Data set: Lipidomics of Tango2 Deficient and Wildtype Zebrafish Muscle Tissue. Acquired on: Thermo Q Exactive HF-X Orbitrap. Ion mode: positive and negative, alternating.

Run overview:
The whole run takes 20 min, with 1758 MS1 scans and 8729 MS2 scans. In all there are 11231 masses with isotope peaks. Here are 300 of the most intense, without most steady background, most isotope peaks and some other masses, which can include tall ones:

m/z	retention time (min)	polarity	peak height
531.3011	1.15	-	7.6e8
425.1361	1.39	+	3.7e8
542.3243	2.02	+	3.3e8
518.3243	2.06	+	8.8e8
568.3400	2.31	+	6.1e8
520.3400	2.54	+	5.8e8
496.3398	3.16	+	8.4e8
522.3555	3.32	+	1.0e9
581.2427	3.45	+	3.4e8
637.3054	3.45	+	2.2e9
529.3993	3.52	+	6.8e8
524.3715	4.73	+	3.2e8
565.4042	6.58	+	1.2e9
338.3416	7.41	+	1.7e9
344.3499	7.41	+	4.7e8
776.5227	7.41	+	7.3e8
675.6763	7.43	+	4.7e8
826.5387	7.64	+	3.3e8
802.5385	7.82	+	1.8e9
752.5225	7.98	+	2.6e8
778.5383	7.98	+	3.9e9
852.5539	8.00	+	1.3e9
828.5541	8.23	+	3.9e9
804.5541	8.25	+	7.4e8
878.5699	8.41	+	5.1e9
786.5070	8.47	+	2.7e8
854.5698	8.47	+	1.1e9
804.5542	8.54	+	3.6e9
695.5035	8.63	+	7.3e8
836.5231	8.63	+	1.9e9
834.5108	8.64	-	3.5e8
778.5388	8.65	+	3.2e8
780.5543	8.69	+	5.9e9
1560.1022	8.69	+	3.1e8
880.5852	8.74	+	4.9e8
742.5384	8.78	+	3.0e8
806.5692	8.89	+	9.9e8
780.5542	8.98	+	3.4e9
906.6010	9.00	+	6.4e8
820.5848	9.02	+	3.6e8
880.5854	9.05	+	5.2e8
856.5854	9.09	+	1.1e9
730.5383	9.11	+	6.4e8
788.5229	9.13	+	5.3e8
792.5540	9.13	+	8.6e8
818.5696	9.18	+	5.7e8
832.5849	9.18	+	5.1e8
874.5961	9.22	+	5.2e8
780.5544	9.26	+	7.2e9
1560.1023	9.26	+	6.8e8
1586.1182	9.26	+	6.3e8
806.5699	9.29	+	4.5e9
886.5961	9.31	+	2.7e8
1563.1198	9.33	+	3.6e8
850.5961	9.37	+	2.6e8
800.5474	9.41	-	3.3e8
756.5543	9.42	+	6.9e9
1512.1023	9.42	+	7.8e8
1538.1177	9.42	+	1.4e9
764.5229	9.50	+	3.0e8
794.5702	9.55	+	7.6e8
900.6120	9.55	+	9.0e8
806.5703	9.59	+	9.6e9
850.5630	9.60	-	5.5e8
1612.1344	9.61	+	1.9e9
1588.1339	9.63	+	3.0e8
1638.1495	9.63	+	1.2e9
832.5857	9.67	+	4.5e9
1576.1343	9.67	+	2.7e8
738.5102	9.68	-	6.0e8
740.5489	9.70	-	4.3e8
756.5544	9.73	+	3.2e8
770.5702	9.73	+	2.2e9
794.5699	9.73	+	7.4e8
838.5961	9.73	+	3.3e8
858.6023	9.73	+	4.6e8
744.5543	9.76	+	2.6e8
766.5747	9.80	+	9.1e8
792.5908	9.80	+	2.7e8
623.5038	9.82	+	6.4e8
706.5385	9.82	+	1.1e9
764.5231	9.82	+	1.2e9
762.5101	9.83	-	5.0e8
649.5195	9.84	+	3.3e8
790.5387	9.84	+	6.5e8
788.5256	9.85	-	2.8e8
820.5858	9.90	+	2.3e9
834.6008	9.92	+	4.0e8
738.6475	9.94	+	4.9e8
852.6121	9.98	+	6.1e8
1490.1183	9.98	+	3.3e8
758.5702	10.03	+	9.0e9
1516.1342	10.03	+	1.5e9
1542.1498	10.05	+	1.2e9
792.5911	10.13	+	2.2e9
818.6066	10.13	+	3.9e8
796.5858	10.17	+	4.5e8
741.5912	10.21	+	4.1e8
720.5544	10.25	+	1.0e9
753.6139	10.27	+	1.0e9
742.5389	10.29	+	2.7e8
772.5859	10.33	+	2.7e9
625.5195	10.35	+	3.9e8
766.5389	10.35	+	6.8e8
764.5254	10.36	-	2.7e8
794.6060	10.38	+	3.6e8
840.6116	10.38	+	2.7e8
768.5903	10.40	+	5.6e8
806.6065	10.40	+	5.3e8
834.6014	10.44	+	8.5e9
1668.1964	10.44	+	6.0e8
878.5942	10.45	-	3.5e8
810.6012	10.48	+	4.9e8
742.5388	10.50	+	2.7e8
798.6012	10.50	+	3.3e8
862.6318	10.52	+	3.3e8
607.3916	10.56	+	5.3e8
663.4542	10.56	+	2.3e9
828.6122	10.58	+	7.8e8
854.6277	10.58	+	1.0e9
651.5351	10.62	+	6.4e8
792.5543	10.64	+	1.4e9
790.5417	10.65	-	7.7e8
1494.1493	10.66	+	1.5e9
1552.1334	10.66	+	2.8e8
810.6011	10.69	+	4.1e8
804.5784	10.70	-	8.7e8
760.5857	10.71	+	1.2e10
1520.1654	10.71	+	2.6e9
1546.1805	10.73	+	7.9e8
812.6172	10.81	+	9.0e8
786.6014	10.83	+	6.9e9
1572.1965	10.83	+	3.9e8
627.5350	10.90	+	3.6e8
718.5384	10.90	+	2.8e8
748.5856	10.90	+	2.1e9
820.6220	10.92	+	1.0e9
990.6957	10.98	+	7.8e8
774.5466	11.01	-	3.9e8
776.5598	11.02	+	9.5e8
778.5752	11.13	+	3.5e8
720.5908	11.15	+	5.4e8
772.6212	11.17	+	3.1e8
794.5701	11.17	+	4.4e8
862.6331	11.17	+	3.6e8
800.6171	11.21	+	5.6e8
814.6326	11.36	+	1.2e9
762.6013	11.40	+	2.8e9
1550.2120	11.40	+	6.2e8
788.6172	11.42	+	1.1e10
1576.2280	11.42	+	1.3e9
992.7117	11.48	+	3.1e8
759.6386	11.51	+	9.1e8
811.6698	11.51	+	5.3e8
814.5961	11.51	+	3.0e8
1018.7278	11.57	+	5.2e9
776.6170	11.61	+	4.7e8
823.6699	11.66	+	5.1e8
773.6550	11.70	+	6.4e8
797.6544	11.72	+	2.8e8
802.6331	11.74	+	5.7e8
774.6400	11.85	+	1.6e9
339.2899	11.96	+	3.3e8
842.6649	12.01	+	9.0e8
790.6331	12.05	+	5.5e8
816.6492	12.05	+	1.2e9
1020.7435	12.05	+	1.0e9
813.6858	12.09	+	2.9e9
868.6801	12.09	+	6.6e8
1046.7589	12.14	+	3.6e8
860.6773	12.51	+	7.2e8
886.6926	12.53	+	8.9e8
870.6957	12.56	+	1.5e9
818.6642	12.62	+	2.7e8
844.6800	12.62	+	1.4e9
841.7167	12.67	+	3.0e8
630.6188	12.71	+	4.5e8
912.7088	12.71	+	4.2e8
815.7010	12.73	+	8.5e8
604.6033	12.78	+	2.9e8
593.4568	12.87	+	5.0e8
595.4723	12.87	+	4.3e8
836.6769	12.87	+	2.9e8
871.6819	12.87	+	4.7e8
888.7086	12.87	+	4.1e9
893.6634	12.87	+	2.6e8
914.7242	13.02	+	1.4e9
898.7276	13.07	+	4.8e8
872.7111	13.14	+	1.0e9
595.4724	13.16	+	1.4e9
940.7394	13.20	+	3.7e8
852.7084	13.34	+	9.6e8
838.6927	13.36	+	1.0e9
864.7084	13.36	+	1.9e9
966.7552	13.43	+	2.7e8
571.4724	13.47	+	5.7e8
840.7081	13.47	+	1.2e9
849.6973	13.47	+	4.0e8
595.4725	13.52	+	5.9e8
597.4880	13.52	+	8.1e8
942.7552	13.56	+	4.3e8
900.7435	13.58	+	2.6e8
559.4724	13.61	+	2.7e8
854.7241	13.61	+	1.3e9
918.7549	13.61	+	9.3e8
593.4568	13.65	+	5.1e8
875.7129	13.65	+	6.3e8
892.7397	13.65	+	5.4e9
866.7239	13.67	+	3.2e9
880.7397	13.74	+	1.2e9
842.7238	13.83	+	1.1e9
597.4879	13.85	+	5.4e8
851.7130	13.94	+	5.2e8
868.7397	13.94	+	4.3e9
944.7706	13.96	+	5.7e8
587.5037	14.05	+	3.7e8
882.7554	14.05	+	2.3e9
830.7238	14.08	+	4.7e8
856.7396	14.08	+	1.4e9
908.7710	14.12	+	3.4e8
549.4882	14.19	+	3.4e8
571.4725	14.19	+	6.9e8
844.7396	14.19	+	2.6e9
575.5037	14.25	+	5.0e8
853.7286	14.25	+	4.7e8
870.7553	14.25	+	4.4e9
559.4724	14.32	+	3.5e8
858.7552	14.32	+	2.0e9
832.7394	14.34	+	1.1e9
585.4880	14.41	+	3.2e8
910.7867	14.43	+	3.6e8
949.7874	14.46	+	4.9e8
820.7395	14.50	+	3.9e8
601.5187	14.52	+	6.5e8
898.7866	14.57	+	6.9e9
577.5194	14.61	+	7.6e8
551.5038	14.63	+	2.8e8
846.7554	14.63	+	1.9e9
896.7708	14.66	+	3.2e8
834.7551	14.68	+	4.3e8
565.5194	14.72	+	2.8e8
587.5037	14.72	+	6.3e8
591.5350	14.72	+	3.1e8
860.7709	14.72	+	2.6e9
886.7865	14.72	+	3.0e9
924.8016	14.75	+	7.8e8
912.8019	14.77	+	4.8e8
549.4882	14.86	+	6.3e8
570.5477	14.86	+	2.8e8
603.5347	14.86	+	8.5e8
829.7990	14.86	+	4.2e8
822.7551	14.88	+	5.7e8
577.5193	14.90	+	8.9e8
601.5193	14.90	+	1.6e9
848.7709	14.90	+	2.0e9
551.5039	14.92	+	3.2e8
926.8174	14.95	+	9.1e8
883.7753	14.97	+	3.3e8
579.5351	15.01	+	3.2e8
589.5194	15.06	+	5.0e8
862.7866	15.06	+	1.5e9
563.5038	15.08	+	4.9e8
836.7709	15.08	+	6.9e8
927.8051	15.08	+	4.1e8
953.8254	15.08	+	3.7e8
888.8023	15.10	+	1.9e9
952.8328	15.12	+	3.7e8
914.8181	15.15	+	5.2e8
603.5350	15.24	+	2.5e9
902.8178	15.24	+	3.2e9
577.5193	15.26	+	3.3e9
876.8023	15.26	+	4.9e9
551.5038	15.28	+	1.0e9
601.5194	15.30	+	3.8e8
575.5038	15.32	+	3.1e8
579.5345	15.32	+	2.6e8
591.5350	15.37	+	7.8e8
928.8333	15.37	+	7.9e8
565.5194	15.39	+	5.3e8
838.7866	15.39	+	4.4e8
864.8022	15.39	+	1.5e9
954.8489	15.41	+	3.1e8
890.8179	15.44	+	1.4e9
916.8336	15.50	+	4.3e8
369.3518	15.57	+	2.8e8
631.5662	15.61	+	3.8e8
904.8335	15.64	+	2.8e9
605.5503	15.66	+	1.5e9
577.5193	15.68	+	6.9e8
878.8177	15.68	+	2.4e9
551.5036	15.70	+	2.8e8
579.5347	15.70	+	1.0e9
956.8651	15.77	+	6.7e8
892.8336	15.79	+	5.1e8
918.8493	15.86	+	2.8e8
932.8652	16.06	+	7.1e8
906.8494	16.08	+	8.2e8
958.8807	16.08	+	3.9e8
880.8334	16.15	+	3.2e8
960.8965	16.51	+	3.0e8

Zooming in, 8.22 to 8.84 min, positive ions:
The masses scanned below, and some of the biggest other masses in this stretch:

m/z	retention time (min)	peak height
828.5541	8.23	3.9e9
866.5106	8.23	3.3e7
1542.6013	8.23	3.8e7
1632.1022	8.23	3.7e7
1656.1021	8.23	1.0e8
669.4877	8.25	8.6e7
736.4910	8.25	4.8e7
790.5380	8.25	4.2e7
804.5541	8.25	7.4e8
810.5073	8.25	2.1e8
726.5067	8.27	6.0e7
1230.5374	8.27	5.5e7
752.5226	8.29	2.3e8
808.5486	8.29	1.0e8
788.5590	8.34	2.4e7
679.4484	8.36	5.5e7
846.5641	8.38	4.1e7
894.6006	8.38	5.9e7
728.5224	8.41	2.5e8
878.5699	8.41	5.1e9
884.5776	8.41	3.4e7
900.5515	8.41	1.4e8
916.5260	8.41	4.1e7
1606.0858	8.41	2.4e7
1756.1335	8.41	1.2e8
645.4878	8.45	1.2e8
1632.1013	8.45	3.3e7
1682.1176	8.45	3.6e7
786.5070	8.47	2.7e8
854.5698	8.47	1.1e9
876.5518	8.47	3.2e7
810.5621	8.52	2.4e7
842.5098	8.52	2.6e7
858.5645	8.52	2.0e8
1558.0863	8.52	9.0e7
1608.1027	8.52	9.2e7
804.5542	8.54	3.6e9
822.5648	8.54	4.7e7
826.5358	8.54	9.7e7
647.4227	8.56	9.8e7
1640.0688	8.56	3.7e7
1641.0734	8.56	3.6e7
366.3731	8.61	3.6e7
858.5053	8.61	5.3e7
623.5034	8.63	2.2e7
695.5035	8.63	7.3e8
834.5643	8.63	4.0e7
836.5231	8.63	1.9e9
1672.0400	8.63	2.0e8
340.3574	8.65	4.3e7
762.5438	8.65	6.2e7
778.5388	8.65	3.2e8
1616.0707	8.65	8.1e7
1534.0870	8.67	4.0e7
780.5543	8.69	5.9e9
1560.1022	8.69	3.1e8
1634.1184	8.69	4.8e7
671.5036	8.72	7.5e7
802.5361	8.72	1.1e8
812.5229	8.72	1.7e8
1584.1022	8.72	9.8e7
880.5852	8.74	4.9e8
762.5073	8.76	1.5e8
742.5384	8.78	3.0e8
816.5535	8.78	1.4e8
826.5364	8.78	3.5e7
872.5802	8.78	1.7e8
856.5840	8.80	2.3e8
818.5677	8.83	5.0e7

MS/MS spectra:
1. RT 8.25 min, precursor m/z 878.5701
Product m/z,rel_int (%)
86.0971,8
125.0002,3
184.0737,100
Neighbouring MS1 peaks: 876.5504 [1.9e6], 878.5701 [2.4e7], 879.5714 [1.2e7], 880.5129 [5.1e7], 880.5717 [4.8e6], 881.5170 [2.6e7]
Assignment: Likely the lipid PC 44:12 (C52H80NO8P, [M+H]+).
Peaks:
- 184.0737 C5H15NO4P+
- 86.0971 C5H12N+

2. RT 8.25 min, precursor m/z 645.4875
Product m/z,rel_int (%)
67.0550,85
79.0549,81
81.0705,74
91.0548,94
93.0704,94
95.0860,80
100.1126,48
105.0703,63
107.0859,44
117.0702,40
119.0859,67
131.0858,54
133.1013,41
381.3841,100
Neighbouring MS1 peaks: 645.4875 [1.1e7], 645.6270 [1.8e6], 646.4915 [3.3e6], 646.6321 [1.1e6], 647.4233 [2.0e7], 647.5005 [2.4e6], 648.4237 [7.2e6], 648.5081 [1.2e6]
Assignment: Small ions: 133.1013 C10H13+, 131.0858 C10H11+, 119.0859 C9H11+, 117.0702 C9H9+, 107.0859 C8H11+, 105.0703 C8H9+, 100.1126 C6H14N+, 95.0860 C7H11+, 93.0704 C7H9+, 91.0548 C7H7+, 81.0705 C6H9+, 79.0549 C6H7+, 67.0550 C5H7+. Often a marker: 91.0548 (benzyl or tropylium); isomers are possible. No formula scored well. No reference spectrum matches.

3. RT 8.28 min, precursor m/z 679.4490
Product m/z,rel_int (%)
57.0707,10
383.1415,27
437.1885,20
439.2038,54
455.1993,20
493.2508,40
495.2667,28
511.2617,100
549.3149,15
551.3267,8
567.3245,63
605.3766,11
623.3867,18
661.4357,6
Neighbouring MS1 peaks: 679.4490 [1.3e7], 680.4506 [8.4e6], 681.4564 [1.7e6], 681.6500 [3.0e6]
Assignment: Tentative composition C42H64O5P+.
Structure candidates for C42H63O5P [M+H]+, most likely first:
- CC(C)(C)c1ccc(OP(=O)(Oc2ccc(C(C)(C)C)cc2C(C)(C)C)Oc2ccc(C(C)(C)CO)cc2C(C)(C)C)c(C(C)(C)C)c1 (in silico), p=14%
- other, p=86%
Peaks:
- 623.3867 C38H56O5P+ (loss of C4H8)
- 605.3766 C38H54O4P+ (loss of C4H10O)
- 567.3245 C34H48O5P+ (loss of C8H16)
- 549.3149 C34H46O4P+ (loss of C8H18O)
- 511.2617 C30H40O5P+ (loss of C12H24)
- 495.2667 C30H40O4P+ (loss of C12H24O)
- 493.2508 C30H38O4P+ (loss of C12H26O)
- 455.1993 C26H32O5P+
- 439.2038 C26H32O4P+
- 437.1885 C26H30O4P+
- 383.1415 C22H24O4P+
- 57.0707 C4H9+

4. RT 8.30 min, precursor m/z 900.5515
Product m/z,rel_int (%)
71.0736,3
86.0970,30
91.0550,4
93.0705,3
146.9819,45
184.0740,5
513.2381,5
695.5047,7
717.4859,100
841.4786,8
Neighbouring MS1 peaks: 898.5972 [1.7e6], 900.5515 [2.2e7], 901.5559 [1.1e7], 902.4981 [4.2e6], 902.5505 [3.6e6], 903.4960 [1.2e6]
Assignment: Appears at about the same time as scan 1, and the two masses fit one molecule, C52H80NO8P, as [M+H]+ there and [M+Na]+ here. Likely the lipid PC 44:12 (C52H80NO8P, [M+Na]+).
Peaks:
- 841.4786 C49H71NaO8P+ (loss of C3H9N)
- 146.9819 C2H5NaO4P+
- 91.0550 C7H7+
- 86.0970 C5H12N+

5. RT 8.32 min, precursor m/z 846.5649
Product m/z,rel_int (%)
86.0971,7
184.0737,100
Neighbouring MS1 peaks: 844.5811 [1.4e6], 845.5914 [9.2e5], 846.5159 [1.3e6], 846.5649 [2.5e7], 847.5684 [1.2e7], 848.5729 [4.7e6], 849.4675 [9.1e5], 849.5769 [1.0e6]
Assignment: A weak lead: PC 40:7;O2, C48H82NO10P, [M+H-H2O]+.
Peaks:
- 184.0737 C5H15NO4P+
- 86.0971 C5H12N+

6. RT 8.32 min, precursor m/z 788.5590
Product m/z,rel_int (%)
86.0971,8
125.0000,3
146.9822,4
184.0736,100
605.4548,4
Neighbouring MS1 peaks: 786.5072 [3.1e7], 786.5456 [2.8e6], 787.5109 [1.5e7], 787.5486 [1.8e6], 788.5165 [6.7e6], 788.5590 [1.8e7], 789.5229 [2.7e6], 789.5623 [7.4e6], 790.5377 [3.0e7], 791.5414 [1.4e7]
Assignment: Tentative composition C44H80NNaO7P+. Class: Glycerophospholipids. A better scan would help confirm this.
Peaks:
- 146.9822 C2H5NaO4P+
- 86.0971 C5H12N+

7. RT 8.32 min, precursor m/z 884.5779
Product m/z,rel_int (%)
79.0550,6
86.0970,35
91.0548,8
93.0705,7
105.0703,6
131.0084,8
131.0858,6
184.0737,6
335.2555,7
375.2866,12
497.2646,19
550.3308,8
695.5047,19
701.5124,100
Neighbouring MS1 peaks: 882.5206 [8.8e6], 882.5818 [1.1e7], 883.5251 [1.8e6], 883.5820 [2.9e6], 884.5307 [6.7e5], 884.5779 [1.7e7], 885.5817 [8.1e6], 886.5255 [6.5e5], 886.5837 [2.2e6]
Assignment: Small ions: 131.0858 C10H11+, 105.0703 C8H9+, 93.0705 C7H9+, 91.0548 C7H7+, 86.0970 C5H12N+, 79.0550 C6H7+. No formula scored well. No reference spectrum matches.

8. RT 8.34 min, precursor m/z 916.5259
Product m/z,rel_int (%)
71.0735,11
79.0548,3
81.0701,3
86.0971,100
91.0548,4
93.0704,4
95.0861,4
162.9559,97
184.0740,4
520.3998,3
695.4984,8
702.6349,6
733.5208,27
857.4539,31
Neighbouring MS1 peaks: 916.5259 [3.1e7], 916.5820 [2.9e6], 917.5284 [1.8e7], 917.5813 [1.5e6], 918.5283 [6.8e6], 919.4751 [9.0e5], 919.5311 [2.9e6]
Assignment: Elutes with scan 1, and the two masses fit one molecule, C52H80NO8P, as [M+H]+ there and [M+K]+ here. Likely the lipid PC 44:12 (C52H80NO8P, [M+K]+). This ion alone may not settle the call.
Peaks:
- 857.4539 C49H71KO8P+ (loss of C3H9N)
- 162.9559 C2H5KO4P+
- 95.0861 C7H11+
- 93.0704 C7H9+
- 86.0971 C5H12N+

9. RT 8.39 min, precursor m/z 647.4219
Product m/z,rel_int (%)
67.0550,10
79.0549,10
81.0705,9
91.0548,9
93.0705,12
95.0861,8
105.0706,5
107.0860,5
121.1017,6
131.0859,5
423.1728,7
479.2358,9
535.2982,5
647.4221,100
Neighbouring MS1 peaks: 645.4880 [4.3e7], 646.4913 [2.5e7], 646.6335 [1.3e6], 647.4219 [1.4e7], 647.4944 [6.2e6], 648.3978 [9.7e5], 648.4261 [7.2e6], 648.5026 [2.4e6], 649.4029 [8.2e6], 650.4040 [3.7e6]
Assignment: Small ions: 131.0859 C10H11+, 121.1017 C9H13+, 107.0860 C8H11+, 105.0706 C8H9+, 95.0861 C7H11+, 93.0705 C7H9+, 91.0548 C7H7+, 81.0705 C6H9+, 79.0549 C6H7+, 67.0550 C5H7+. Often a marker: 91.0548 (benzyl or tropylium); isomers are possible. Ranked ion formulas (unconfirmed): C43H55N2O3+ 0.11. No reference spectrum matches.

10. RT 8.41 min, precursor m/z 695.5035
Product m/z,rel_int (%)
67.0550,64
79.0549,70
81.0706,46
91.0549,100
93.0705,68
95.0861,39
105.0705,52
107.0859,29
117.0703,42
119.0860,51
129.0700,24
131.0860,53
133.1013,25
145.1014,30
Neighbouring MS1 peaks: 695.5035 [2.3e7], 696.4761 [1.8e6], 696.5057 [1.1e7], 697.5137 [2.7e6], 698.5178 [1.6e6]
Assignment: Ranked ion formulas (unconfirmed): C47H67O4+ 0.69. The first would be C47H66O4 as [M+H]+. Under C47H67O4+: assigned product ions: 145.1014 C11H13+, 133.1013 C10H13+, 131.0860 C10H11+, 129.0700 C10H9+, 119.0860 C9H11+, 117.0703 C9H9+, 107.0859 C8H11+, 105.0705 C8H9+, 95.0861 C7H11+, 93.0705 C7H9+, 91.0549 C7H7+, 81.0706 C6H9+, 79.0549 C6H7+, 67.0550 C5H7+. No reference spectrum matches.

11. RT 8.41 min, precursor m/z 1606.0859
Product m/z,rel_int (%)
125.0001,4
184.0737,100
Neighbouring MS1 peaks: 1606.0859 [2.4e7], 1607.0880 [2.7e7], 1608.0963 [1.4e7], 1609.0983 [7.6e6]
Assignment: Tentative composition C90H156N2NaO16P2+.

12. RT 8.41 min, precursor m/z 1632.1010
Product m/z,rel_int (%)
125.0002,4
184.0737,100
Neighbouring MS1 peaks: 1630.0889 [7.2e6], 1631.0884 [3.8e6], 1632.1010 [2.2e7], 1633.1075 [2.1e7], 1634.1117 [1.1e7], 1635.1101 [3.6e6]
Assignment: Tentative composition C94H157N2O16P2+.
Peaks:
- 184.0737 C5H15NO4P+

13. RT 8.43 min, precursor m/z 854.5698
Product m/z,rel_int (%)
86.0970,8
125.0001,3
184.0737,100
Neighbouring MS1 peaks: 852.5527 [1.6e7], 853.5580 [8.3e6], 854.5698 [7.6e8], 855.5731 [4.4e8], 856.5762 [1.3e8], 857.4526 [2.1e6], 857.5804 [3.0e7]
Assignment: Lipid: PC 42:10 (C50H80NO8P, [M+H]+).
Peaks:
- 184.0737 C5H15NO4P+
- 86.0970 C5H12N+

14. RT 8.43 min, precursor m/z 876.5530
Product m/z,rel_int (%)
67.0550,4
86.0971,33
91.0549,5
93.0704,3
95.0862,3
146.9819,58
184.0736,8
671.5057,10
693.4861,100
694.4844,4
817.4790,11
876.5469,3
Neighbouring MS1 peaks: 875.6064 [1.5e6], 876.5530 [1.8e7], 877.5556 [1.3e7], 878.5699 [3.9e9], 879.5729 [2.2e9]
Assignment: Comes out with scan 13, and the two masses fit one molecule, C50H80NO8P, as [M+H]+ there and [M+Na]+ here. Likely the lipid PC 42:10 (C50H80NO8P, [M+Na]+).
Peaks:
- 876.5469 precursor
- 817.4790 C47H71NaO8P+ (loss of C3H9N)
- 146.9819 C2H5NaO4P+
- 91.0549 C7H7+
- 86.0971 C5H12N+

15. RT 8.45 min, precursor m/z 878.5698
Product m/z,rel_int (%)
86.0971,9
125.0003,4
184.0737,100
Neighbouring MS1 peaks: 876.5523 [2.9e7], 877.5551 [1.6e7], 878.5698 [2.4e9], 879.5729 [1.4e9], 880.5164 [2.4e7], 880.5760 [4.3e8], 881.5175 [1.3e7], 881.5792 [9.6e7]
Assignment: Likely the lipid PC 44:12 (C52H80NO8P, [M+H]+).
Peaks:
- 184.0737 C5H15NO4P+
- 125.0003 C2H6O4P+
- 86.0971 C5H12N+

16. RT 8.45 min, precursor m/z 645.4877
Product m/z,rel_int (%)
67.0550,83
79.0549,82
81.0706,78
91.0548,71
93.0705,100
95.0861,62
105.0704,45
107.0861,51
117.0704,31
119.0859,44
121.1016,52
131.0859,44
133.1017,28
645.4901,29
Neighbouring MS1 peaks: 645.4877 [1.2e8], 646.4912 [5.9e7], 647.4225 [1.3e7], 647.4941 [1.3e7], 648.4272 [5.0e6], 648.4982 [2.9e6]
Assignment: Ranked ion formulas (unconfirmed): C43H65O4+ 0.74. The first would be C43H64O4 as [M+H]+. Under C43H65O4+: assigned ions: 133.1017 C10H13+, 131.0859 C10H11+, 121.1016 C9H13+, 119.0859 C9H11+, 117.0704 C9H9+, 107.0861 C8H11+, 105.0704 C8H9+, 95.0861 C7H11+, 93.0705 C7H9+, 91.0548 C7H7+, 81.0706 C6H9+, 79.0549 C6H7+, 67.0550 C5H7+. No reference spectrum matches.

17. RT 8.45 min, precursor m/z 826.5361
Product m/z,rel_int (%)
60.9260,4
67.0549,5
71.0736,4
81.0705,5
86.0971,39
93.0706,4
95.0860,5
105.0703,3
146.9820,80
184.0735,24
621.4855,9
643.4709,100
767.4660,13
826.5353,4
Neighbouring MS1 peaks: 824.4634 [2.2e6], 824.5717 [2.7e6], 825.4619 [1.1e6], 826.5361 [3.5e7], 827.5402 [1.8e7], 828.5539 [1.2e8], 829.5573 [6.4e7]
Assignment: Ion C46H78NNaO8P+, likely [M+Na]+ of C46H78NO8P; structure open. Class: Glycerophospholipids.
Peaks:
- 826.5353 precursor
- 767.4660 C43H69NaO8P+ (loss of C3H9N)
- 146.9820 C2H5NaO4P+
- 95.0860 C7H11+
- 93.0706 C7H9+
- 86.0971 C5H12N+
- 81.0705 C6H9+
- 67.0549 C5H7+

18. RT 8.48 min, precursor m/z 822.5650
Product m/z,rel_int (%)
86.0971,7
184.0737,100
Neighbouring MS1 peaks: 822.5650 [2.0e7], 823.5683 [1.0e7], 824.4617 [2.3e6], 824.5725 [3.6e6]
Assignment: Ion C46H81NO9P+, likely [M+H]+ of C46H80NO9P; structure open. Class: Glycerophospholipids.
Peaks:
- 184.0737 C5H15NO4P+
- 86.0971 C5H12N+

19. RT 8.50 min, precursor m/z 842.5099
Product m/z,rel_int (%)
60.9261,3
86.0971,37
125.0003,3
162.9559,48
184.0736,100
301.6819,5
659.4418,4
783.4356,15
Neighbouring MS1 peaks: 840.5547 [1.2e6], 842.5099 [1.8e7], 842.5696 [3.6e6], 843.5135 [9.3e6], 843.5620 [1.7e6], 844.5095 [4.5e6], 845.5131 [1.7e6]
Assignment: Elutes with scan 17, and the two masses fit one molecule, C46H78NO8P, as [M+Na]+ there and [M+K]+ here. Likely the lipid PC 38:7 (C46H78NO8P, [M+K]+). This ion alone may not settle the call.
Peaks:
- 162.9559 C2H5KO4P+
- 86.0971 C5H12N+

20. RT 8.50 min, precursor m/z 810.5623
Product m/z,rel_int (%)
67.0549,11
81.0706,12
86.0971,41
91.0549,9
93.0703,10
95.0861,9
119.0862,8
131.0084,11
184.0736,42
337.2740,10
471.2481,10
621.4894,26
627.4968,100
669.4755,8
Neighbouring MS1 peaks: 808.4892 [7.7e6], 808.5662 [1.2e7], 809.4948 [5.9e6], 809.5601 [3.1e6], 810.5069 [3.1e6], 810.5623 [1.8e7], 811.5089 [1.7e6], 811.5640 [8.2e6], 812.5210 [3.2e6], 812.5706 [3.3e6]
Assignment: Small ions: 119.0862 C9H11+, 95.0861 C7H11+, 93.0703 C7H9+, 91.0549 C7H7+, 86.0971 C5H12N+, 81.0706 C6H9+, 67.0549 C5H7+. No formula scored well. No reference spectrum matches.

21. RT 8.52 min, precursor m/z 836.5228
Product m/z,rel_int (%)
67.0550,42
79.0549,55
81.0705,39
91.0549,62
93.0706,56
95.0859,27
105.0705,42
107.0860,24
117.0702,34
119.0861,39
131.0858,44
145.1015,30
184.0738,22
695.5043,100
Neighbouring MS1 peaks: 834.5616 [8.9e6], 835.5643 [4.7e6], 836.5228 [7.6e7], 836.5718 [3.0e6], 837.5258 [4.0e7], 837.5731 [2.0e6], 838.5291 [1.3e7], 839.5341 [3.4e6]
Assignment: Ion formula C49H75NO8P+; adduct and structure open. Class: Glycerophospholipids.
Peaks:
- 184.0738 C5H15NO4P+
- 145.1015 C11H13+
- 131.0858 C10H11+
- 119.0861 C9H11+
- 117.0702 C9H9+
- 107.0860 C8H11+
- 105.0705 C8H9+
- 95.0859 C7H11+
- 93.0706 C7H9+
- 91.0549 C7H7+
- 81.0705 C6H9+
- 79.0549 C6H7+
- 67.0550 C5H7+

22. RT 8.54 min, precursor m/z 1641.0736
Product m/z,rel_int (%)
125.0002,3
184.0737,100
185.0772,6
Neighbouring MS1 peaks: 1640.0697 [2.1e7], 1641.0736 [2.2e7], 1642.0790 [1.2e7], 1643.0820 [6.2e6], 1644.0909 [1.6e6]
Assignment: Likely the lipid PE 42:10 (C47H74NO8P, [2M+NH4]+). This ion alone may not settle the call.
Peaks:
- 184.0737 C5H15NO4P+

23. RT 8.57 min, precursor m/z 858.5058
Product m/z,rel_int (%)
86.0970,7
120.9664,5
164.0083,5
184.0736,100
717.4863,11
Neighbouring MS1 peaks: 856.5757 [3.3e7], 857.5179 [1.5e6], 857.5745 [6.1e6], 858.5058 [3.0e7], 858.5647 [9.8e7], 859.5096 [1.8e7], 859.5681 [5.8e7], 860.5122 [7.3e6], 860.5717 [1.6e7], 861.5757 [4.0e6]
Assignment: Elutes with scan 21, and the two masses fit one molecule, C49H74NO8P, as [M+H]+ there and [M+Na]+ here. That would make the ion C49H74NNaO8P+.
Peaks:
- 164.0083 C2H8NNaO4P+
- 86.0970 C5H12N+

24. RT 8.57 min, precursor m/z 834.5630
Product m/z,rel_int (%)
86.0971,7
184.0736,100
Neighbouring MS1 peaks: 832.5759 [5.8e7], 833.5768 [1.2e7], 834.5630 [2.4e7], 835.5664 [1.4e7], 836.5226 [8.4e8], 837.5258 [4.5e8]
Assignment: Tentative composition C47H81NO9P+.
Peaks:
- 184.0736 C5H15NO4P+
- 86.0971 C5H12N+

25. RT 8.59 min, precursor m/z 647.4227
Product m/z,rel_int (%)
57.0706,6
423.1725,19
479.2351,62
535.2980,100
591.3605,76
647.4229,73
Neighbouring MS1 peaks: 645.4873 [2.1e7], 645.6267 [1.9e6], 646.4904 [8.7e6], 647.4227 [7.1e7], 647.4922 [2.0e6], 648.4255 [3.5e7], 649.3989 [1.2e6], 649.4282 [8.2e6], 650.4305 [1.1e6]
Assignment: Neutral losses: C4H8 to 591.3605. Ranked ion formulas (unconfirmed): C30H63O14+ 0.86; C43H55N2O3+ 0.12. The first would be C30H62O14 as [M+H]+. Under C30H63O14+: assigned product ions: 591.3605 C26H55O14+, 535.2980 C22H47O14+, 479.2351 C18H39O14+, 423.1725 C14H31O14+, 57.0706 C4H9+. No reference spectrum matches.

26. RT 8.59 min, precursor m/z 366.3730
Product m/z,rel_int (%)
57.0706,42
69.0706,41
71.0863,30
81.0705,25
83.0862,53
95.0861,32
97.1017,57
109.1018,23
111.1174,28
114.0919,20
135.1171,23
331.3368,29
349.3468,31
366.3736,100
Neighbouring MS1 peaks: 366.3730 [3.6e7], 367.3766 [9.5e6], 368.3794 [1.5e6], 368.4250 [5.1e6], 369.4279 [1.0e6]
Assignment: Ion C24H48NO+, likely [M+H]+ of C24H47NO; structure open. Class: Fatty Acyls.
Peaks:
- 366.3736 precursor
- 349.3468 C24H45O+ (loss of NH3)
- 331.3368 C24H43+ (loss of H2O + NH3)
- 135.1171 C10H15+
- 114.0919 C6H12NO+
- 111.1174 C8H15+
- 109.1018 C8H13+
- 97.1017 C7H13+
- 95.0861 C7H11+
- 83.0862 C6H11+
- 81.0705 C6H9+
- 71.0863 C5H11+
- 69.0706 C5H9+
- 57.0706 C4H9+

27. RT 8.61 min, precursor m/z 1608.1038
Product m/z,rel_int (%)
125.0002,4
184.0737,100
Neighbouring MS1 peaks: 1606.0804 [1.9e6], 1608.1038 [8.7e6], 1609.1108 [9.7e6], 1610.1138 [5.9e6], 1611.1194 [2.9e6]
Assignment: Comes out with scan 19, and the two masses fit one molecule, C46H78NO8P, as [M+K]+ there and [2M+H]+ here. Lipid PC 38:7 (C46H78NO8P, [2M+H]+); chains and positions are not fixed. This ion alone may not settle the call.
Peaks:
- 184.0737 C5H15NO4P+

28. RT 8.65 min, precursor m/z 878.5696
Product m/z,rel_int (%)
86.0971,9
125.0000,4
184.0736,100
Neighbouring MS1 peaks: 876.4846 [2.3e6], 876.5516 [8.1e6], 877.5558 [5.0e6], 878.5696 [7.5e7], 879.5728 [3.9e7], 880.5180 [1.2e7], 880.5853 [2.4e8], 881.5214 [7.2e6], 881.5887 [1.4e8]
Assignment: Likely the lipid PC 44:12 (C52H80NO8P, [M+H]+).
Peaks:
- 184.0736 C5H15NO4P+
- 86.0971 C5H12N+

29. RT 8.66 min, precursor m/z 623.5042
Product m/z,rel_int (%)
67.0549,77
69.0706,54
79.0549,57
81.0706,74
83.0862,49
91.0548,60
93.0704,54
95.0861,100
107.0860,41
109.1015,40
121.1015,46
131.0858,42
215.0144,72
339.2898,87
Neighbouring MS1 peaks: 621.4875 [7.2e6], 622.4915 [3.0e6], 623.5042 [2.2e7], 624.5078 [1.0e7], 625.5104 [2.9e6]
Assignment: Tentative composition C41H67O4+.
Peaks:
- 339.2898 C21H39O3+
- 131.0858 C10H11+
- 121.1015 C9H13+
- 109.1015 C8H13+
- 107.0860 C8H11+
- 95.0861 C7H11+
- 93.0704 C7H9+
- 91.0548 C7H7+
- 83.0862 C6H11+
- 81.0706 C6H9+
- 79.0549 C6H7+
- 69.0706 C5H9+
- 67.0549 C5H7+

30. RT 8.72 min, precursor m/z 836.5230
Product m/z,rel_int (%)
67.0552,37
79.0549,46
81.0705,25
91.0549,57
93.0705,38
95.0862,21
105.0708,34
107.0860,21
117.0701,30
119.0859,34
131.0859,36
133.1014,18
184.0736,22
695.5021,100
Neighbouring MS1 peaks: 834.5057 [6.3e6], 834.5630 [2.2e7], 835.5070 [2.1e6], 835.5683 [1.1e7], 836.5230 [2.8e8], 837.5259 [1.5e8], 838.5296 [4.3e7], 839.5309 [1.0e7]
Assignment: Ion formula C49H75NO8P+; adduct and structure open. Class: Glycerophospholipids.
Peaks:
- 184.0736 C5H15NO4P+
- 133.1014 C10H13+
- 131.0859 C10H11+
- 119.0859 C9H11+
- 117.0701 C9H9+
- 107.0860 C8H11+
- 105.0708 C8H9+
- 95.0862 C7H11+
- 93.0705 C7H9+
- 91.0549 C7H7+
- 81.0705 C6H9+
- 79.0549 C6H7+
- 67.0552 C5H7+

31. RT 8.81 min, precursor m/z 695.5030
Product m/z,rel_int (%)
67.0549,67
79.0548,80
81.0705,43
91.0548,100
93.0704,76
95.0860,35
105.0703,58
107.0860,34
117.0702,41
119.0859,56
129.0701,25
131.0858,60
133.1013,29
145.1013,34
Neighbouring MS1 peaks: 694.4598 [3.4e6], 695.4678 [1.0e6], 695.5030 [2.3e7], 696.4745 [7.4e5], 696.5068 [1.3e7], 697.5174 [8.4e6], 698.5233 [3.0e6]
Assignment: Ranked ion formulas (unconfirmed): C47H67O4+ 0.56. The first would be C47H66O4 as [M+H]+. Under C47H67O4+: fragments: 145.1013 C11H13+, 133.1013 C10H13+, 131.0858 C10H11+, 129.0701 C10H9+, 119.0859 C9H11+, 117.0702 C9H9+, 107.0860 C8H11+, 105.0703 C8H9+, 95.0860 C7H11+, 93.0704 C7H9+, 91.0548 C7H7+, 81.0705 C6H9+, 79.0548 C6H7+, 67.0549 C5H7+. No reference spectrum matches.

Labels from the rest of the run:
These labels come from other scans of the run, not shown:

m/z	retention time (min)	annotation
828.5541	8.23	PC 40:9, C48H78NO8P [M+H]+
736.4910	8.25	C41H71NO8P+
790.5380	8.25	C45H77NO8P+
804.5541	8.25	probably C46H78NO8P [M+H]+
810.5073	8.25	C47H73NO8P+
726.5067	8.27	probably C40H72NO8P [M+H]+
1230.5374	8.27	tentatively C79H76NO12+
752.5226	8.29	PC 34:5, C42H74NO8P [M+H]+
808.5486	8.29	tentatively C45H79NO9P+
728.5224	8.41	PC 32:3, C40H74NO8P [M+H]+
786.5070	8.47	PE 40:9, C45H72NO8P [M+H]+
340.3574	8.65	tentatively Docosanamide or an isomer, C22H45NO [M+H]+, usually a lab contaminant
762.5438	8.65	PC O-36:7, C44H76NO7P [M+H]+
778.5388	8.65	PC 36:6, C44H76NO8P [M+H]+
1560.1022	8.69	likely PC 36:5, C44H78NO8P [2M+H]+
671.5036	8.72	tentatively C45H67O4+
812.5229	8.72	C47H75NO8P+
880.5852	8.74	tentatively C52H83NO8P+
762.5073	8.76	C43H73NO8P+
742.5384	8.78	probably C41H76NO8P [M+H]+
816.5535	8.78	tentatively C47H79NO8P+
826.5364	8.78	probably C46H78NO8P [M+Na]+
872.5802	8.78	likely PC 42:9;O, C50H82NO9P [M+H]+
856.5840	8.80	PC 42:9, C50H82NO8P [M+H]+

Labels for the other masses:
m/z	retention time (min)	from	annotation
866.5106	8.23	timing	probably [M+K]+ of the molecule that gives 828.5541 (PC 40:9)
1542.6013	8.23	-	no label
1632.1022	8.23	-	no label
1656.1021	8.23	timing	probably [2M+H]+ of the molecule that gives 828.5541 (PC 40:9)
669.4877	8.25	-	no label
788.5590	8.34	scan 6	tentatively C44H80NNaO7P+
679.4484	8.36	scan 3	tentatively C42H64O5P+
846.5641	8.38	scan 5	tentatively PC 40:7;O2, C48H82NO10P [M+H-H2O]+
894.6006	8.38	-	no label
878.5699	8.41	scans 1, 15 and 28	likely PC 44:12, C52H80NO8P [M+H]+
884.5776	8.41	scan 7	no label
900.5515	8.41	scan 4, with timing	probably [M+Na]+ of the molecule that gives 878.5699 (likely PC 44:12)
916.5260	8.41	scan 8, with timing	probably [M+K]+ of the molecule that gives 878.5699 (likely PC 44:12)
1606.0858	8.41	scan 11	tentatively C90H156N2NaO16P2+
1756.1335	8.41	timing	probably [2M+H]+ of the molecule that gives 878.5699 (likely PC 44:12)
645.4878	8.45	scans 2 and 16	no label
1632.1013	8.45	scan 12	tentatively C94H157N2O16P2+
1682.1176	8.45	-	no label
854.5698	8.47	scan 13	PC 42:10, C50H80NO8P [M+H]+
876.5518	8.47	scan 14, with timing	probably [M+Na]+ of the molecule that gives 854.5698 (PC 42:10)
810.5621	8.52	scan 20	no label
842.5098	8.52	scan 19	likely PC 38:7, C46H78NO8P [M+K]+
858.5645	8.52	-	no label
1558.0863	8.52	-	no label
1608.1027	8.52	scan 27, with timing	probably [2M+H]+ of the molecule that gives 842.5098 (likely PC 38:7)
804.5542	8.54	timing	probably [M+H]+ of the molecule that gives 842.5098 (likely PC 38:7)
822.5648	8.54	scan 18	probably C46H80NO9P [M+H]+
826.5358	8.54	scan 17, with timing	probably [M+Na]+ of the molecule that gives 842.5098 (likely PC 38:7)
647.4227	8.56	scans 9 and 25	no label
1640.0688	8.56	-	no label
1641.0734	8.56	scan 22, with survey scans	probably an isotope peak of 1640.0688, and not the ion that its scan alone suggests
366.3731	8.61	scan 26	probably C24H47NO [M+H]+
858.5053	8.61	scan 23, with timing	probably [M+Na]+ of the molecule that gives 836.5231 (C49H74NO8P)
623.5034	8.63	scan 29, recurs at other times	tentatively C41H67O4+ (perhaps background, or a peak's tail)
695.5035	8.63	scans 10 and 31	no label
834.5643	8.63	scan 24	tentatively C47H81NO9P+
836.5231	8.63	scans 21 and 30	C49H75NO8P+, which with 858.5053 and 1672.0400 fits [M+H]+ of C49H74NO8P
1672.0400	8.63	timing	probably [2M+H]+ of the molecule that gives 836.5231 (C49H74NO8P)
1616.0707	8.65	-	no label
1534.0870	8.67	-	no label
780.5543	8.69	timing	probably [M+H]+ of the molecule that gives 1560.1022 (likely PC 36:5)
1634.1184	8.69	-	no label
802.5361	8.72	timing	probably [M+Na]+ of the molecule that gives 1560.1022 (likely PC 36:5)
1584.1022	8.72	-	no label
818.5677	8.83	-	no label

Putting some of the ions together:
- At 8.23 min, 3 masses probably come from one molecule, PC 40:9 (C48H78NO8P): 828.5541 [M+H]+, 866.5106 [M+K]+ and 1656.1021 [2M+H]+.
- At 8.41 min, 4 masses probably come from one molecule, likely PC 44:12 (C52H80NO8P): 878.5699 [M+H]+, 900.5515 [M+Na]+, 916.5260 [M+K]+ and 1756.1335 [2M+H]+.
- At 8.47 min, 2 masses probably come from one molecule, PC 42:10 (C50H80NO8P): 854.5698 [M+H]+ and 876.5518 [M+Na]+.
- At 8.52 min, 4 masses probably come from one molecule, likely PC 38:7 (C46H78NO8P): 842.5098 [M+K]+, 804.5542 [M+H]+, 826.5358 [M+Na]+ and 1608.1027 [2M+H]+.
- At 8.63 min, 3 masses probably come from one molecule, C49H74NO8P: 836.5231 [M+H]+, 858.5053 [M+Na]+ and 1672.0400 [2M+H]+.
- At 8.69 min, 3 masses probably come from one molecule, likely PC 36:5 (C44H78NO8P): 1560.1022 [2M+H]+, 780.5543 [M+H]+ and 802.5361 [M+Na]+.